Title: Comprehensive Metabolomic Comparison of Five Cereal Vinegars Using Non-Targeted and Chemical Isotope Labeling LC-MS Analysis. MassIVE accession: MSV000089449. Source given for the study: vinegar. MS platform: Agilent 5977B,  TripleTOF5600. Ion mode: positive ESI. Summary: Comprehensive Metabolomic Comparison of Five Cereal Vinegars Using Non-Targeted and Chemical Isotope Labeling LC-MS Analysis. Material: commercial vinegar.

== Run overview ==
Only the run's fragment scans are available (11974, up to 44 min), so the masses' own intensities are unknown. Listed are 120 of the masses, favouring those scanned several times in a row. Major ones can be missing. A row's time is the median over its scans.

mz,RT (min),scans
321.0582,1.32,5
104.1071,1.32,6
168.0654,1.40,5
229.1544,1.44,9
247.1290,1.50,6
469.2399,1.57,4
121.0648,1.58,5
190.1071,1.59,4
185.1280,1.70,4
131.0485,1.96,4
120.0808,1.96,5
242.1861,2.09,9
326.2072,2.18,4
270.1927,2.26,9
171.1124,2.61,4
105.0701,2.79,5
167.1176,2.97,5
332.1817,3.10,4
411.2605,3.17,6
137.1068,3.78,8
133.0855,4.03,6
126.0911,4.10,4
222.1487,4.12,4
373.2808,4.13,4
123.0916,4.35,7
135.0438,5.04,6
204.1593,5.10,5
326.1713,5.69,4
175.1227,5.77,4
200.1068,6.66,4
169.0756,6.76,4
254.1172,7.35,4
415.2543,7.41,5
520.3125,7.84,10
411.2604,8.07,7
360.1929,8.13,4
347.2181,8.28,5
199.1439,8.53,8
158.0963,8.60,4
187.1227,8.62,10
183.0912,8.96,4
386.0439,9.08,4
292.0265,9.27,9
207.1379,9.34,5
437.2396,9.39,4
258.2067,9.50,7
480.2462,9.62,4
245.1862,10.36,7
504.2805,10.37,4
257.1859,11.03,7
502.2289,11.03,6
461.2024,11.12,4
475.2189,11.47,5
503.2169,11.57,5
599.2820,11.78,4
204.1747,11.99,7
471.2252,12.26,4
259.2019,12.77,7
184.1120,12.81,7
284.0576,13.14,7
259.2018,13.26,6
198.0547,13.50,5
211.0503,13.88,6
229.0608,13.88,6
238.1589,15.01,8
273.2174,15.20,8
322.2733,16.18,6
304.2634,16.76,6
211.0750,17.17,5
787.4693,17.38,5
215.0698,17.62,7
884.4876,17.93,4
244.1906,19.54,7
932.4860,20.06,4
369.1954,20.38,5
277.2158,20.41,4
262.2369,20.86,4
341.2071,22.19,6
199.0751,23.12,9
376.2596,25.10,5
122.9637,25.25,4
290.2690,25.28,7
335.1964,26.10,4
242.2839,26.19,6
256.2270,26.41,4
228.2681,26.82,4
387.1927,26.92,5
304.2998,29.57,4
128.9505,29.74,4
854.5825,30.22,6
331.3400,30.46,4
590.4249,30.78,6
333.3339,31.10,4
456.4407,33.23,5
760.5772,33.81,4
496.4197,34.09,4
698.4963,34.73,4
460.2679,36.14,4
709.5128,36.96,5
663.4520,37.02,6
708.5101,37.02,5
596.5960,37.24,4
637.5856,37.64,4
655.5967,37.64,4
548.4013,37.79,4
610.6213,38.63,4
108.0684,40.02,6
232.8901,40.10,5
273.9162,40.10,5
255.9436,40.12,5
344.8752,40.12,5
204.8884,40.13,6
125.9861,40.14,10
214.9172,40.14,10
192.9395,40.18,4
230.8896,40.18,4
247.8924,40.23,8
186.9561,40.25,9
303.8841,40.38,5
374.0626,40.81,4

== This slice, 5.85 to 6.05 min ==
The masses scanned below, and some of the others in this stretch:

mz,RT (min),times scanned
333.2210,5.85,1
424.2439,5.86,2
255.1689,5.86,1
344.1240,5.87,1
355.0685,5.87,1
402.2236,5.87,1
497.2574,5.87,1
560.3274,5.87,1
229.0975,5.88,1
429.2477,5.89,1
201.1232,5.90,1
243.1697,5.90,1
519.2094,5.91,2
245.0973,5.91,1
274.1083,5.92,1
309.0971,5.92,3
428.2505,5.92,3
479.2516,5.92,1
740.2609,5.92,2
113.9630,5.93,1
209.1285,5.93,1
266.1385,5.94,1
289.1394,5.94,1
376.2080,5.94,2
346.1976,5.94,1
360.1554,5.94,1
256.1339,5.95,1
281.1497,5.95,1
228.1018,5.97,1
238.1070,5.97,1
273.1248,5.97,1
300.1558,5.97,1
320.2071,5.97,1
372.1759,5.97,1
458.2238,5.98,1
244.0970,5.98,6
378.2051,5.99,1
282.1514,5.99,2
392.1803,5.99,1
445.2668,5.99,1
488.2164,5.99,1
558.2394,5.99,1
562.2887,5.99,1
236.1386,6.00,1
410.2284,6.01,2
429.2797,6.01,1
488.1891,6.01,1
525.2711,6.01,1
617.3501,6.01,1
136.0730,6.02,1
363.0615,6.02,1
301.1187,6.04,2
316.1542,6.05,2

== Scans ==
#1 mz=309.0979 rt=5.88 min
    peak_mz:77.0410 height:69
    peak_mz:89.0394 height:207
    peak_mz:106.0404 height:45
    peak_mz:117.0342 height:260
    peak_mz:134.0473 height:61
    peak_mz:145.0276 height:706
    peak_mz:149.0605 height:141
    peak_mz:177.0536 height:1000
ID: Composition C15H17O7+; not identified further. Likely class: Cinnamic acids and derivatives. Possibly formed in the source.
Fragment ions:
  177.0536 = C10H9O3+ (loss of C5H8O4)
  149.0605 = C9H9O2+ (loss of C6H8O5)
  145.0276 = C9H5O2+ (loss of C6H12O5)
  117.0342 = C8H5O+ (loss of C7H12O6)
  89.0394 = C7H5+

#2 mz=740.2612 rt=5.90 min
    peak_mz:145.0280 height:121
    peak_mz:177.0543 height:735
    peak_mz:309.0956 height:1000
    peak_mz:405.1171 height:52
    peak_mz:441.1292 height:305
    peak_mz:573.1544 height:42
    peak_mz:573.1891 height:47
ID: Composition C30H46NO20+; not identified further. Likely class: Cinnamic acids and derivatives.
Fragment ions:
  573.1891 = C18H37O20+ (loss of C12H9N)
  441.1292 = C19H23NO11+•
  405.1171 = C20H21O9+
  309.0956 = C15H17O7+
  177.0543 = C10H9O3+
  145.0280 = C9H5O2+

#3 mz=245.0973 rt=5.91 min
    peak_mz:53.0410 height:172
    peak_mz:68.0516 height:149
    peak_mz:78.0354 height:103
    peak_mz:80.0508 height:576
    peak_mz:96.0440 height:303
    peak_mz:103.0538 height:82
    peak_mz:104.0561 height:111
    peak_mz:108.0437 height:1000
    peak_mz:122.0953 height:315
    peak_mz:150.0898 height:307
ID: Small ions: 103.0538 C8H7+. No formula scored well. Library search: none.

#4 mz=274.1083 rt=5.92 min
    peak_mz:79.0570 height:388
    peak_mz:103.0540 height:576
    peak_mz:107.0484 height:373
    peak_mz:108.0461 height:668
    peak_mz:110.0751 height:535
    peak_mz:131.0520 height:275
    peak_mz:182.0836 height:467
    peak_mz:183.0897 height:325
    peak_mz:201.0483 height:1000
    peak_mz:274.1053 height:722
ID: Small ions: 103.0540 C8H7+. No formula scored well. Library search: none.

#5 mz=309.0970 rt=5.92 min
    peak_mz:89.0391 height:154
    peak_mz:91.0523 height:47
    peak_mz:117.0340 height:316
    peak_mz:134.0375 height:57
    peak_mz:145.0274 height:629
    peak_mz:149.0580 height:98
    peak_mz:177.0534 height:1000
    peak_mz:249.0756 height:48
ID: Composition C15H17O7+; not identified further. Possibly formed in the source.

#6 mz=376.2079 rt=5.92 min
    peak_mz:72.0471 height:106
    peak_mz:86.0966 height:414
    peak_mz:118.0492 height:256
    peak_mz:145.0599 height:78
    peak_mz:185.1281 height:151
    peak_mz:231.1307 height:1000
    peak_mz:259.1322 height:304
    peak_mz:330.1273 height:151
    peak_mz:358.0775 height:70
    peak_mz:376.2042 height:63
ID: Small ions: 145.0599 C5H9N2O3+, 118.0492 C4H8NO3+, 86.0966 C5H12N+. Commonly read as 86.0966 (leucine or isoleucine immonium), though other structures fit. No formula scored well. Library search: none.

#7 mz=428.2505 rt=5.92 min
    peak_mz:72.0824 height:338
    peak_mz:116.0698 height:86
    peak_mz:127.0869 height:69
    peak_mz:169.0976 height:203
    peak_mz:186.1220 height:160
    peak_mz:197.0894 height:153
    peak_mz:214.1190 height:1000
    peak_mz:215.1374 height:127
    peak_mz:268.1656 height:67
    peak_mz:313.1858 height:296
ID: Likely formula C19H33N5O6 ([M+H]+, ion C19H34N5O6+). Likely class: Carboxylic acids and derivatives.
Fragment ions:
  313.1858 = C14H25N4O4+ (loss of C5H9NO2)
  268.1656 = C13H22N3O3+ (loss of C6H12N2O3)
  214.1190 = C9H16N3O3+
  169.0976 = C8H13N2O2+
  127.0869 = C6H11N2O+
Candidates for C19H33N5O6 [M+H]+, with the chance of each:
  CC(C)C(N)C(=O)NC(CC(N)=O)C(=O)NC(C(=O)N1CCCC1C(=O)O)C(C)C (in silico), p=0.10
  CC(C)C(NC(=O)C(N)CC(N)=O)C(=O)NC(C(=O)N1CCCC1C(=O)O)C(C)C (in silico), p=0.06
  none of these, p=0.84

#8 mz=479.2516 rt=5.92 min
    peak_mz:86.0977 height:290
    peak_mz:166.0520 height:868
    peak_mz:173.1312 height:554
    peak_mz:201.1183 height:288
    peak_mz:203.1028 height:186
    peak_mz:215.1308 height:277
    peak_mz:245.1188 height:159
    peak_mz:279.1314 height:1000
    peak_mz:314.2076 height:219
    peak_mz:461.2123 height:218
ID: Small ions: 86.0977 C5H12N+. Commonly read as 86.0977 (leucine or isoleucine immonium), though other structures fit. No formula scored well. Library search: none.

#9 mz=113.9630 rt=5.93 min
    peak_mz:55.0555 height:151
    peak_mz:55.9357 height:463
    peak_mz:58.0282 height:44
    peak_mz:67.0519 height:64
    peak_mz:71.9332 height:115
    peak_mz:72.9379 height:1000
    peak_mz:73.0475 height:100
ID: Reads as inorganic or metal-containing ion.

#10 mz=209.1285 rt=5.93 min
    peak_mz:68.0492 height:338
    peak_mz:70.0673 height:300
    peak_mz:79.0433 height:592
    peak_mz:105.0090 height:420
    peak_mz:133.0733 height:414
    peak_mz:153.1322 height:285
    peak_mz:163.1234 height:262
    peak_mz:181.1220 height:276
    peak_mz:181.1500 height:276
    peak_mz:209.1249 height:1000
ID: Losses from the precursor: CH2O2 to 163.1234. Small ions: 68.0492 C4H6N+. No formula scored well. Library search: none.

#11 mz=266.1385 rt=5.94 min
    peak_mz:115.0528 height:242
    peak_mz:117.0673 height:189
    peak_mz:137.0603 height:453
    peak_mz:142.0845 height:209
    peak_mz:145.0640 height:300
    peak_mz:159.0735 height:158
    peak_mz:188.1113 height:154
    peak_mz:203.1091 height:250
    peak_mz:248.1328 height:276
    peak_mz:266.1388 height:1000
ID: Best ion formula, uncertain: C14H20NO4+.

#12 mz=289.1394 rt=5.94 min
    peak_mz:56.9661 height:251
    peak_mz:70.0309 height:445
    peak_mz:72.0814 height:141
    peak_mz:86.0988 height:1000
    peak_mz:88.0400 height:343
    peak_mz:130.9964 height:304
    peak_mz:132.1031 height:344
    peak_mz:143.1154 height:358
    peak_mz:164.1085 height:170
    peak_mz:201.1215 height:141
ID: Small ions: 132.1031 C6H14NO2+, 88.0400 C3H6NO2+, 72.0814 C4H10N+. No formula scored well. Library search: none.

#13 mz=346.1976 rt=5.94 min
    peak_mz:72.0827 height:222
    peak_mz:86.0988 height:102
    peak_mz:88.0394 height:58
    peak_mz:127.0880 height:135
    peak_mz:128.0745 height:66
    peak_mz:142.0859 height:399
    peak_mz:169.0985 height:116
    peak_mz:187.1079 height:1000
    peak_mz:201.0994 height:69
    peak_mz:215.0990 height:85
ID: [M+H]+ of C15H27N3O6; a weak lead is Asp-Val-Leu, CC(C)CC(NC(=O)C(NC(=O)C(N)CC(=O)O)C(C)C)C(=O)O or something close to it. Likely class: Polypeptides.
Fragment ions:
  187.1079 = C8H15N2O3+ (loss of C7H13NO3)
  169.0985 = C8H13N2O2+ (loss of C7H15NO4)
  142.0859 = C7H12NO2+
  88.0394 = C3H6NO2+
Candidates for C15H27N3O6 [M+H]+, with the chance of each:
  Asp-Val-Leu, CC(C)CC(NC(=O)C(NC(=O)C(N)CC(=O)O)C(C)C)C(=O)O, p=0.17
  Asp-Val-Ile, CCC(C)C(NC(=O)C(NC(=O)C(N)CC(=O)O)C(C)C)C(=O)O, p=0.08
  none of these, p=0.75

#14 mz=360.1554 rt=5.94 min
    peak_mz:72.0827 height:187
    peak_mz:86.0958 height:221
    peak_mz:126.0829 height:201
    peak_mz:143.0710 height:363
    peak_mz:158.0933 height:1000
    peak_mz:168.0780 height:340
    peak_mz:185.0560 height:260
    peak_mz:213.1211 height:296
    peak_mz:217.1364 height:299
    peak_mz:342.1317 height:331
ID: Best ion formula, uncertain: C18H22N3O5+.
Fragment ions:
  185.0560 = C7H9N2O4+ (loss of C11H13NO)
  158.0933 = C6H12N3O2+
  143.0710 = C7H11O3+
  86.0958 = C5H12N+

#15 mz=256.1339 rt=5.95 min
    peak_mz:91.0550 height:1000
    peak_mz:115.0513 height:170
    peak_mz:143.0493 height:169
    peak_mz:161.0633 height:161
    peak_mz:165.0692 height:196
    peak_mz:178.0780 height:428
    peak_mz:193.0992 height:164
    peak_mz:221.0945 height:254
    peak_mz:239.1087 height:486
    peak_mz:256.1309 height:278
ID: Likely formula C16H17NO2 ([M+H]+, ion C16H18NO2+).
Fragment ions:
  256.1309 = precursor
  239.1087 = C16H15O2+ (loss of NH3)
  178.0780 = C14H10+•
  165.0692 = C13H9+ (loss of C3H9NO2)
  143.0493 = C10H7O+ (loss of C6H11NO)
  91.0550 = C7H7+ (loss of C9H11NO2)
Candidates for C16H17NO2 [M+H]+, with the chance of each:
  1-benzyl-1,2,3,4-tetrahydroisoquinoline-6,7-diol, Oc1cc2c(cc1O)C(Cc1ccccc1)NCC2, p=0.44
  3-benzyl-1,2,3,4-tetrahydroisoquinoline-6,7-diol, Oc1cc2c(cc1O)CC(Cc1ccccc1)NC2, p=0.08
  none of these, p=0.48

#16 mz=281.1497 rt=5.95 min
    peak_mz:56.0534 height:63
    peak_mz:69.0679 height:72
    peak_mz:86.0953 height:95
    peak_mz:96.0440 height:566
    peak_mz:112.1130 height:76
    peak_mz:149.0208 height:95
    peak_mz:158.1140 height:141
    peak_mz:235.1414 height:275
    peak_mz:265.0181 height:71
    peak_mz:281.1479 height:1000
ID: Likely formula C14H20N2O4 ([M+H]+, ion C14H21N2O4+).

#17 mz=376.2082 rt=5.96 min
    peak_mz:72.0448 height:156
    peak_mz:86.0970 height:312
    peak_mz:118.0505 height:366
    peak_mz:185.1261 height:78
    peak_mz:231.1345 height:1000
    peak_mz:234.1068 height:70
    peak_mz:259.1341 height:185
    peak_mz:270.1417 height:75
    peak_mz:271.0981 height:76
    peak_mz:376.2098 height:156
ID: Likely formula C16H29N3O7 ([M+H]+, ion C16H30N3O7+).
Fragment ions:
  376.2098 = precursor
  231.1345 = C10H19N2O4+ (loss of C6H11NO3)
  118.0505 = C4H8NO3+
  86.0970 = C5H12N+
  72.0448 = C3H6NO+
Candidates for C16H29N3O7 [M+H]+, with the chance of each:
  CCC(C)C(NC(=O)C(N)CC(O)C(=O)O)C(=O)NC(C(=O)O)C(C)C (in silico), p=0.07
  CC(C)CC(NC(=O)C(N)CC(O)C(=O)O)C(=O)NC(C(=O)O)C(C)C (in silico), p=0.04
  none of these, p=0.89

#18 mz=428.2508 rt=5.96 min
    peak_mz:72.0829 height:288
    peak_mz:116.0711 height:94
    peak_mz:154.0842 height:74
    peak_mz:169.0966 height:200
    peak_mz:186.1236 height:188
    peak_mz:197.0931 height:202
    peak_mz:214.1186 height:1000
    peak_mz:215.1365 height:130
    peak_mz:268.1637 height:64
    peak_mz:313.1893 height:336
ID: Likely formula C19H33N5O6 ([M+H]+, ion C19H34N5O6+). Likely class: Carboxylic acids and derivatives.
Fragment ions:
  214.1186 = C9H16N3O3+
  197.0931 = C9H13N2O3+
  186.1236 = C8H16N3O2+
  169.0966 = C8H13N2O2+
  116.0711 = C5H10NO2+
Candidates for C19H33N5O6 [M+H]+, with the chance of each:
  CC(C)C(N)C(=O)NC(CC(N)=O)C(=O)NC(C(=O)N1CCCC1C(=O)O)C(C)C (in silico), p=0.10
  CC(C)C(NC(=O)C(N)CC(N)=O)C(=O)NC(C(=O)N1CCCC1C(=O)O)C(C)C (in silico), p=0.06
  none of these, p=0.84

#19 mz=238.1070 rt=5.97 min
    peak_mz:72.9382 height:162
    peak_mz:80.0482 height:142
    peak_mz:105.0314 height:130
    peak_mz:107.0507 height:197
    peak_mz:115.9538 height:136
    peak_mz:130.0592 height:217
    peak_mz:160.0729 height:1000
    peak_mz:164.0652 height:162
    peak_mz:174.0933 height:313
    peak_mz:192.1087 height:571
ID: No formula scored well. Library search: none.

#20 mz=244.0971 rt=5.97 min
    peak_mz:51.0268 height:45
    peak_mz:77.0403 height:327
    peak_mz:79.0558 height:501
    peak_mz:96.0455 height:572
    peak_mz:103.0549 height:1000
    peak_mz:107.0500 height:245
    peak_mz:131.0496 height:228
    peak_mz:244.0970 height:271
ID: Likely formula C14H13NO3 ([M+H]+, ion C14H14NO3+).
Fragment ions:
  244.0970 = precursor
  131.0496 = C9H7O+ (loss of C5H7NO2)
  107.0500 = C7H7O+ (loss of C7H7NO2)
  103.0549 = C8H7+ (loss of C6H7NO3)
  96.0455 = C5H6NO+ (loss of C9H8O2)

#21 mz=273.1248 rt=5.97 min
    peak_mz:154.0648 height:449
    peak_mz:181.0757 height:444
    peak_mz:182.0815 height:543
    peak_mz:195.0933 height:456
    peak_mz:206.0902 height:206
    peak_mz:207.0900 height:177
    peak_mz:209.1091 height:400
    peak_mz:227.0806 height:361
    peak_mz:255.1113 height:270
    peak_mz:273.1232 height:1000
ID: Likely formula C15H16N2O3 ([M+H]+, ion C15H17N2O3+).
Fragment ions:
  273.1232 = precursor
  227.0806 = C13H11N2O2+ (loss of C2H6O)
  209.1091 = C14H13N2+ (loss of CH2O2 + H2O)
  207.0900 = C11H13NO3+•
  195.0933 = C13H11N2+ (loss of C2H6O3)
  182.0815 = C9H12NO3+ (loss of C6H5N)
  181.0757 = C12H9N2+ (loss of C3H8O3)
  154.0648 = C11H8N+ (loss of C4H9NO3)
Candidates for C15H16N2O3 [M+H]+, with the chance of each:
  4-(9H-Pyrido[3,4-b]indol-1-yl)-1,2,4-butanetriol, OCC(O)CC(O)c1nccc2c1[nH]c1ccccc12, p=0.19
  OCC(O)C(O)Cc1nccc2c1[nH]c1ccccc12 (in silico), p=0.12
  none of these, p=0.69

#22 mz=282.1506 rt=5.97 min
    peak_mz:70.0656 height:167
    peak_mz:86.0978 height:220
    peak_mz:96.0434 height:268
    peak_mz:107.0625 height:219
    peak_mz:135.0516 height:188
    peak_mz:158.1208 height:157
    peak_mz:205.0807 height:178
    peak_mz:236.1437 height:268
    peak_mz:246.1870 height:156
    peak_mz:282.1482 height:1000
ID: Best ion formula, uncertain: C14H21N2O4+. What was isolated is the M+1 isotope of that ion.

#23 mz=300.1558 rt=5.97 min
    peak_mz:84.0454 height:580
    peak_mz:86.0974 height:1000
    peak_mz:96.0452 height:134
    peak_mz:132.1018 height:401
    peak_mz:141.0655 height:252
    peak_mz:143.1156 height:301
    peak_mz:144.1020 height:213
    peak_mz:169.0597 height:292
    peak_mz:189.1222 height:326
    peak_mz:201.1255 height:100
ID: Likely formula C13H21N3O5 ([M+H]+, ion C13H22N3O5+).
Fragment ions:
  144.1020 = C7H14NO2+ (loss of C6H8N2O3)
  141.0655 = C6H9N2O2+ (loss of C7H13NO3)
  132.1018 = C6H14NO2+ (loss of C7H8N2O3)
  96.0452 = C5H6NO+
  86.0974 = C5H12N+
  84.0454 = C4H6NO+
Candidates for C13H21N3O5 [M+H]+, with the chance of each:
  CC(C)CC(NC(=O)CNC(=O)C1CCC(=O)N1)C(=O)O (in silico), p=0.15
  none of these, p=0.85

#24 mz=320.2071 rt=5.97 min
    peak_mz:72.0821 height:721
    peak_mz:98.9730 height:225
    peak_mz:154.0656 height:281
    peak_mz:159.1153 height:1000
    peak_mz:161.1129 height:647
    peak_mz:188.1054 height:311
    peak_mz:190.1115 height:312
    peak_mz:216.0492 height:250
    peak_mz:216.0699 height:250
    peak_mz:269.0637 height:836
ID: No formula scored well. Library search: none.

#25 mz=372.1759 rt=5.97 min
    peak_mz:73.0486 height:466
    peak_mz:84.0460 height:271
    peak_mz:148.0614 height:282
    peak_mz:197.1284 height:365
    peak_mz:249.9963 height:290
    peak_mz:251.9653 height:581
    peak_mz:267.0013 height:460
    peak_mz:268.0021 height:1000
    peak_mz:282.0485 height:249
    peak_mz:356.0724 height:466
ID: No formula scored well. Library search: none.

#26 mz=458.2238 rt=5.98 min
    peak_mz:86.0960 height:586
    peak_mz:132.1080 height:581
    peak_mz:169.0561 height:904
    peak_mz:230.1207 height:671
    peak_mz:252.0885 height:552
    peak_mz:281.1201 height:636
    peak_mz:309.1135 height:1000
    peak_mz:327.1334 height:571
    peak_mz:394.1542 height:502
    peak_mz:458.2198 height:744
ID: Small ions: 86.0960 C5H12N+. Commonly read as 86.0960 (leucine or isoleucine immonium), though other structures fit. No formula scored well. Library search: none.

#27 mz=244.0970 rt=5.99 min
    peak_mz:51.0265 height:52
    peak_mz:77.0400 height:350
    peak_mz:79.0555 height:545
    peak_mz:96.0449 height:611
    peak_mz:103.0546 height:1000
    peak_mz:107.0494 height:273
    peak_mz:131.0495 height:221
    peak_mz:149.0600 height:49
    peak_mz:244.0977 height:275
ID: Composition C14H14NO3+; not identified further.
Fragment ions:
  244.0977 = precursor
  149.0600 = C9H9O2+ (loss of C5H5NO)
  131.0495 = C9H7O+ (loss of C5H7NO2)
  107.0494 = C7H7O+ (loss of C7H7NO2)
  103.0546 = C8H7+ (loss of C6H7NO3)
  96.0449 = C5H6NO+ (loss of C9H8O2)
  79.0555 = C6H7+ (loss of C8H7NO3)

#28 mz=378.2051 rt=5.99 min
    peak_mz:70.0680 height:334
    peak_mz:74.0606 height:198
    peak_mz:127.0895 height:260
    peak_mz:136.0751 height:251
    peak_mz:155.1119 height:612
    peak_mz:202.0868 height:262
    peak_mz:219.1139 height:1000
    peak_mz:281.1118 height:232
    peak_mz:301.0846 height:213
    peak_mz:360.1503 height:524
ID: Small ions: 74.0606 C3H8NO+. No formula scored well. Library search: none.

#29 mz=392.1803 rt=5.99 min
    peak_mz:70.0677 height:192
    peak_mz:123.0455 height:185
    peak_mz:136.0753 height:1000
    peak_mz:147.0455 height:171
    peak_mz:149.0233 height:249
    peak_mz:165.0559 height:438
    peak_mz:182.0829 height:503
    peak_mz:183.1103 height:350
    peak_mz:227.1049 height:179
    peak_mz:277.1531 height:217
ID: Composition C19H26N3O6+; not identified further.
Fragment ions:
  227.1049 = C13H13N3O+•
  182.0829 = C12H10N2+•
  165.0559 = C9H9O3+
  149.0233 = C8H5O3+
  136.0753 = C8H10NO+

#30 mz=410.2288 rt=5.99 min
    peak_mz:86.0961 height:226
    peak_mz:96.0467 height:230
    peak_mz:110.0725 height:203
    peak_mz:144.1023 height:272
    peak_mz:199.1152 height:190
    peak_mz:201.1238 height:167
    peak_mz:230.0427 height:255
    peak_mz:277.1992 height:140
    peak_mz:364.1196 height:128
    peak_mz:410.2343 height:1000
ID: Small ions: 86.0961 C5H12N+. Commonly read as 86.0961 (leucine or isoleucine immonium), though other structures fit. No formula scored well. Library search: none.

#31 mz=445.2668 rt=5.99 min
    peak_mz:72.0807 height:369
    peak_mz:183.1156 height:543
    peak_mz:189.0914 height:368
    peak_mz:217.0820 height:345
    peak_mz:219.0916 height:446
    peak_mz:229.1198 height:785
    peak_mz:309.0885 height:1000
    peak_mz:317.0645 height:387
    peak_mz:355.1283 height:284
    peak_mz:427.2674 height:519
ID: Best ion formula, uncertain: C20H37N4O7+. The call may need more than this one scan.

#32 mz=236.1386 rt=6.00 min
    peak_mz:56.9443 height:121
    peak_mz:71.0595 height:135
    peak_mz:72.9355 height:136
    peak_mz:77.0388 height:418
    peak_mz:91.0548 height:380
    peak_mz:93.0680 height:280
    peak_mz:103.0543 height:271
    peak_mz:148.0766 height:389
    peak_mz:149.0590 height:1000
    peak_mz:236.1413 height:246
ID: Best ion formula, uncertain: C12H18N3O2+.
Fragment ions:
  236.1413 = precursor
  148.0766 = C9H10NO+ (loss of C3H8N2O)
  103.0543 = C8H7+ (loss of C4H11N3O2)
  91.0548 = C7H7+ (loss of C5H11N3O2)
  77.0388 = C6H5+ (loss of C6H13N3O2)
  71.0595 = C3H7N2+ (loss of C9H11NO2)

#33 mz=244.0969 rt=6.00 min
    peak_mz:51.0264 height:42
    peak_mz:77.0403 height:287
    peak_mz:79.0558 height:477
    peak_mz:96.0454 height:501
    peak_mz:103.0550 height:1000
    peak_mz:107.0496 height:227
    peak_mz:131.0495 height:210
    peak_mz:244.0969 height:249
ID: Likely formula C14H13NO3 ([M+H]+, ion C14H14NO3+).
Fragment ions:
  244.0969 = precursor
  131.0495 = C9H7O+ (loss of C5H7NO2)
  107.0496 = C7H7O+ (loss of C7H7NO2)
  103.0550 = C8H7+ (loss of C6H7NO3)
  96.0454 = C5H6NO+ (loss of C9H8O2)

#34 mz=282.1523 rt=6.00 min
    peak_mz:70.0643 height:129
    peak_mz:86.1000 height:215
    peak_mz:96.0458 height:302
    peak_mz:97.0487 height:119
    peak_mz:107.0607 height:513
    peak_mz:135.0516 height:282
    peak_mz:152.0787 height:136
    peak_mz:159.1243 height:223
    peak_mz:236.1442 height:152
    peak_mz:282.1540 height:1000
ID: Best ion formula, uncertain: C14H21N2O4+. What was isolated is the M+1 isotope of that ion.

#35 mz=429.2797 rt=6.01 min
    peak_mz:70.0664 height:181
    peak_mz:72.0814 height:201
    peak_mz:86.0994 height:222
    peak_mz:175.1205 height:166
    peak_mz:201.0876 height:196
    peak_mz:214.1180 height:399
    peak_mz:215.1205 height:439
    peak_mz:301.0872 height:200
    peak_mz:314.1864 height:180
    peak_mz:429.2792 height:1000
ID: Small ions: 72.0814 C4H10N+. No formula scored well. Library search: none.

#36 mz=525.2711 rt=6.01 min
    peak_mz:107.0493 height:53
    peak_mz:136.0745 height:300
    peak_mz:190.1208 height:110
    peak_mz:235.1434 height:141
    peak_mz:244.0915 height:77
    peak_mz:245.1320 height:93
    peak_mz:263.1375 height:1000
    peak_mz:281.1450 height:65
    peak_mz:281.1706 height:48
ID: Composition C28H37N4O6+; not identified further. Likely class: Carboxylic acids and derivatives.
Fragment ions:
  281.1706 = C11H25N2O6+
  281.1450 = C9H21N4O6+
  245.1320 = C19H17+
  244.0915 = C9H14N3O5+
  235.1434 = C13H19N2O2+
  136.0745 = C6H8N4+•
  107.0493 = C7H7O+

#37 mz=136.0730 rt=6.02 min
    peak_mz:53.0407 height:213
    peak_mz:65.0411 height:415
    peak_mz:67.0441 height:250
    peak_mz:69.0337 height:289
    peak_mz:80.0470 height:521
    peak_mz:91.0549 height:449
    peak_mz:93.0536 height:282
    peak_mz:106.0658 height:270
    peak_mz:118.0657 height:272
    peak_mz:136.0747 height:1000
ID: Small ions: 93.0536 C3H9O3+. No formula scored well. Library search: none.

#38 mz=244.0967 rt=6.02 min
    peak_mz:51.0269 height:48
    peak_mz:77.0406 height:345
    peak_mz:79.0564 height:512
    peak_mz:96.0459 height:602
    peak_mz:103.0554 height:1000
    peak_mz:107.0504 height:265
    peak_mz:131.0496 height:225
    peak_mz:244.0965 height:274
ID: Composition C14H14NO3+; not identified further. This scan alone may not settle the call.
Fragment ions:
  244.0965 = precursor
  131.0496 = C9H7O+ (loss of C5H7NO2)
  107.0504 = C7H7O+ (loss of C7H7NO2)
  103.0554 = C8H7+ (loss of C6H7NO3)

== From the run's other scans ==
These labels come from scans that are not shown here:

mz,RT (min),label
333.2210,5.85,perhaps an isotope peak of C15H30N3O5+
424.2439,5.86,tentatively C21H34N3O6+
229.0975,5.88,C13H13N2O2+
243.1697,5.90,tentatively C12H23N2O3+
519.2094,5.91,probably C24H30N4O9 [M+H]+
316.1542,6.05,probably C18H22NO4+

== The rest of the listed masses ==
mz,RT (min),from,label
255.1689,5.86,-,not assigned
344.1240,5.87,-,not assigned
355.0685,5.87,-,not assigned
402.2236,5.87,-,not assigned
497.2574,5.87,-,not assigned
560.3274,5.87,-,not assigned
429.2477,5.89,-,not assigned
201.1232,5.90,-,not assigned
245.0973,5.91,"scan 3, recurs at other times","not assigned (perhaps background, or a peak's tail)"
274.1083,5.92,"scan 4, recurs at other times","not assigned (perhaps background, or a peak's tail)"
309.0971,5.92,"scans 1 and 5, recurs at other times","C15H17O7+ (perhaps background, or a peak's tail)"
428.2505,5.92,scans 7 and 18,probably C19H33N5O6 [M+H]+
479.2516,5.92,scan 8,not assigned
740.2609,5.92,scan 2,C30H46NO20+
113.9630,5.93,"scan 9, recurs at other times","probably an inorganic or metal-containing ion (perhaps background, or a peak's tail)"
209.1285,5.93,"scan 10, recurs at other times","not assigned (perhaps background, or a peak's tail)"
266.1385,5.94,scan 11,tentatively C14H20NO4+
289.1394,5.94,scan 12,not assigned
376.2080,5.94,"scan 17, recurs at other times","probably C16H29N3O7 [M+H]+ (perhaps background, or a peak's tail)"
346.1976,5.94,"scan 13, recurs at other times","tentatively Asp-Val-Leu or an isomer, C15H27N3O6 [M+H]+ (perhaps background, or a peak's tail)"
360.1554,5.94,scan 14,tentatively C18H22N3O5+
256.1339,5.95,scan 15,probably C16H17NO2 [M+H]+
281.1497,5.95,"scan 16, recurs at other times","probably C14H20N2O4 [M+H]+ (perhaps background, or a peak's tail)"
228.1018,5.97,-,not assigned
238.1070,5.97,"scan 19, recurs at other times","not assigned (perhaps background, or a peak's tail)"
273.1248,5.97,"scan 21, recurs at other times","probably C15H16N2O3 [M+H]+ (perhaps background, or a peak's tail)"
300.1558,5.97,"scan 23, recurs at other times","probably C13H21N3O5 [M+H]+ (perhaps background, or a peak's tail)"
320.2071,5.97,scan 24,not assigned
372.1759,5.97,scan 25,not assigned
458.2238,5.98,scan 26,not assigned
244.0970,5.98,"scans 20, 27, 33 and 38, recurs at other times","probably C14H13NO3 [M+H]+ (perhaps background, or a peak's tail)"
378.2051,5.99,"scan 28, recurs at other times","not assigned (perhaps background, or a peak's tail)"
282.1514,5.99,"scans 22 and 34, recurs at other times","perhaps an isotope peak of C14H21N2O4+ (perhaps background, or a peak's tail)"
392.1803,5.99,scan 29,C19H26N3O6+
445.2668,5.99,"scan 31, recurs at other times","tentatively C20H37N4O7+ (perhaps background, or a peak's tail)"
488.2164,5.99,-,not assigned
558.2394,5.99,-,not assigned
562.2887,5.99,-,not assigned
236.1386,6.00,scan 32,tentatively C12H18N3O2+
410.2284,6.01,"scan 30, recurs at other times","not assigned (perhaps background, or a peak's tail)"
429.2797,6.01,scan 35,not assigned
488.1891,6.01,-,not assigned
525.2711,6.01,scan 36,C28H37N4O6+
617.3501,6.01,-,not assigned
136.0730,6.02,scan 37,not assigned
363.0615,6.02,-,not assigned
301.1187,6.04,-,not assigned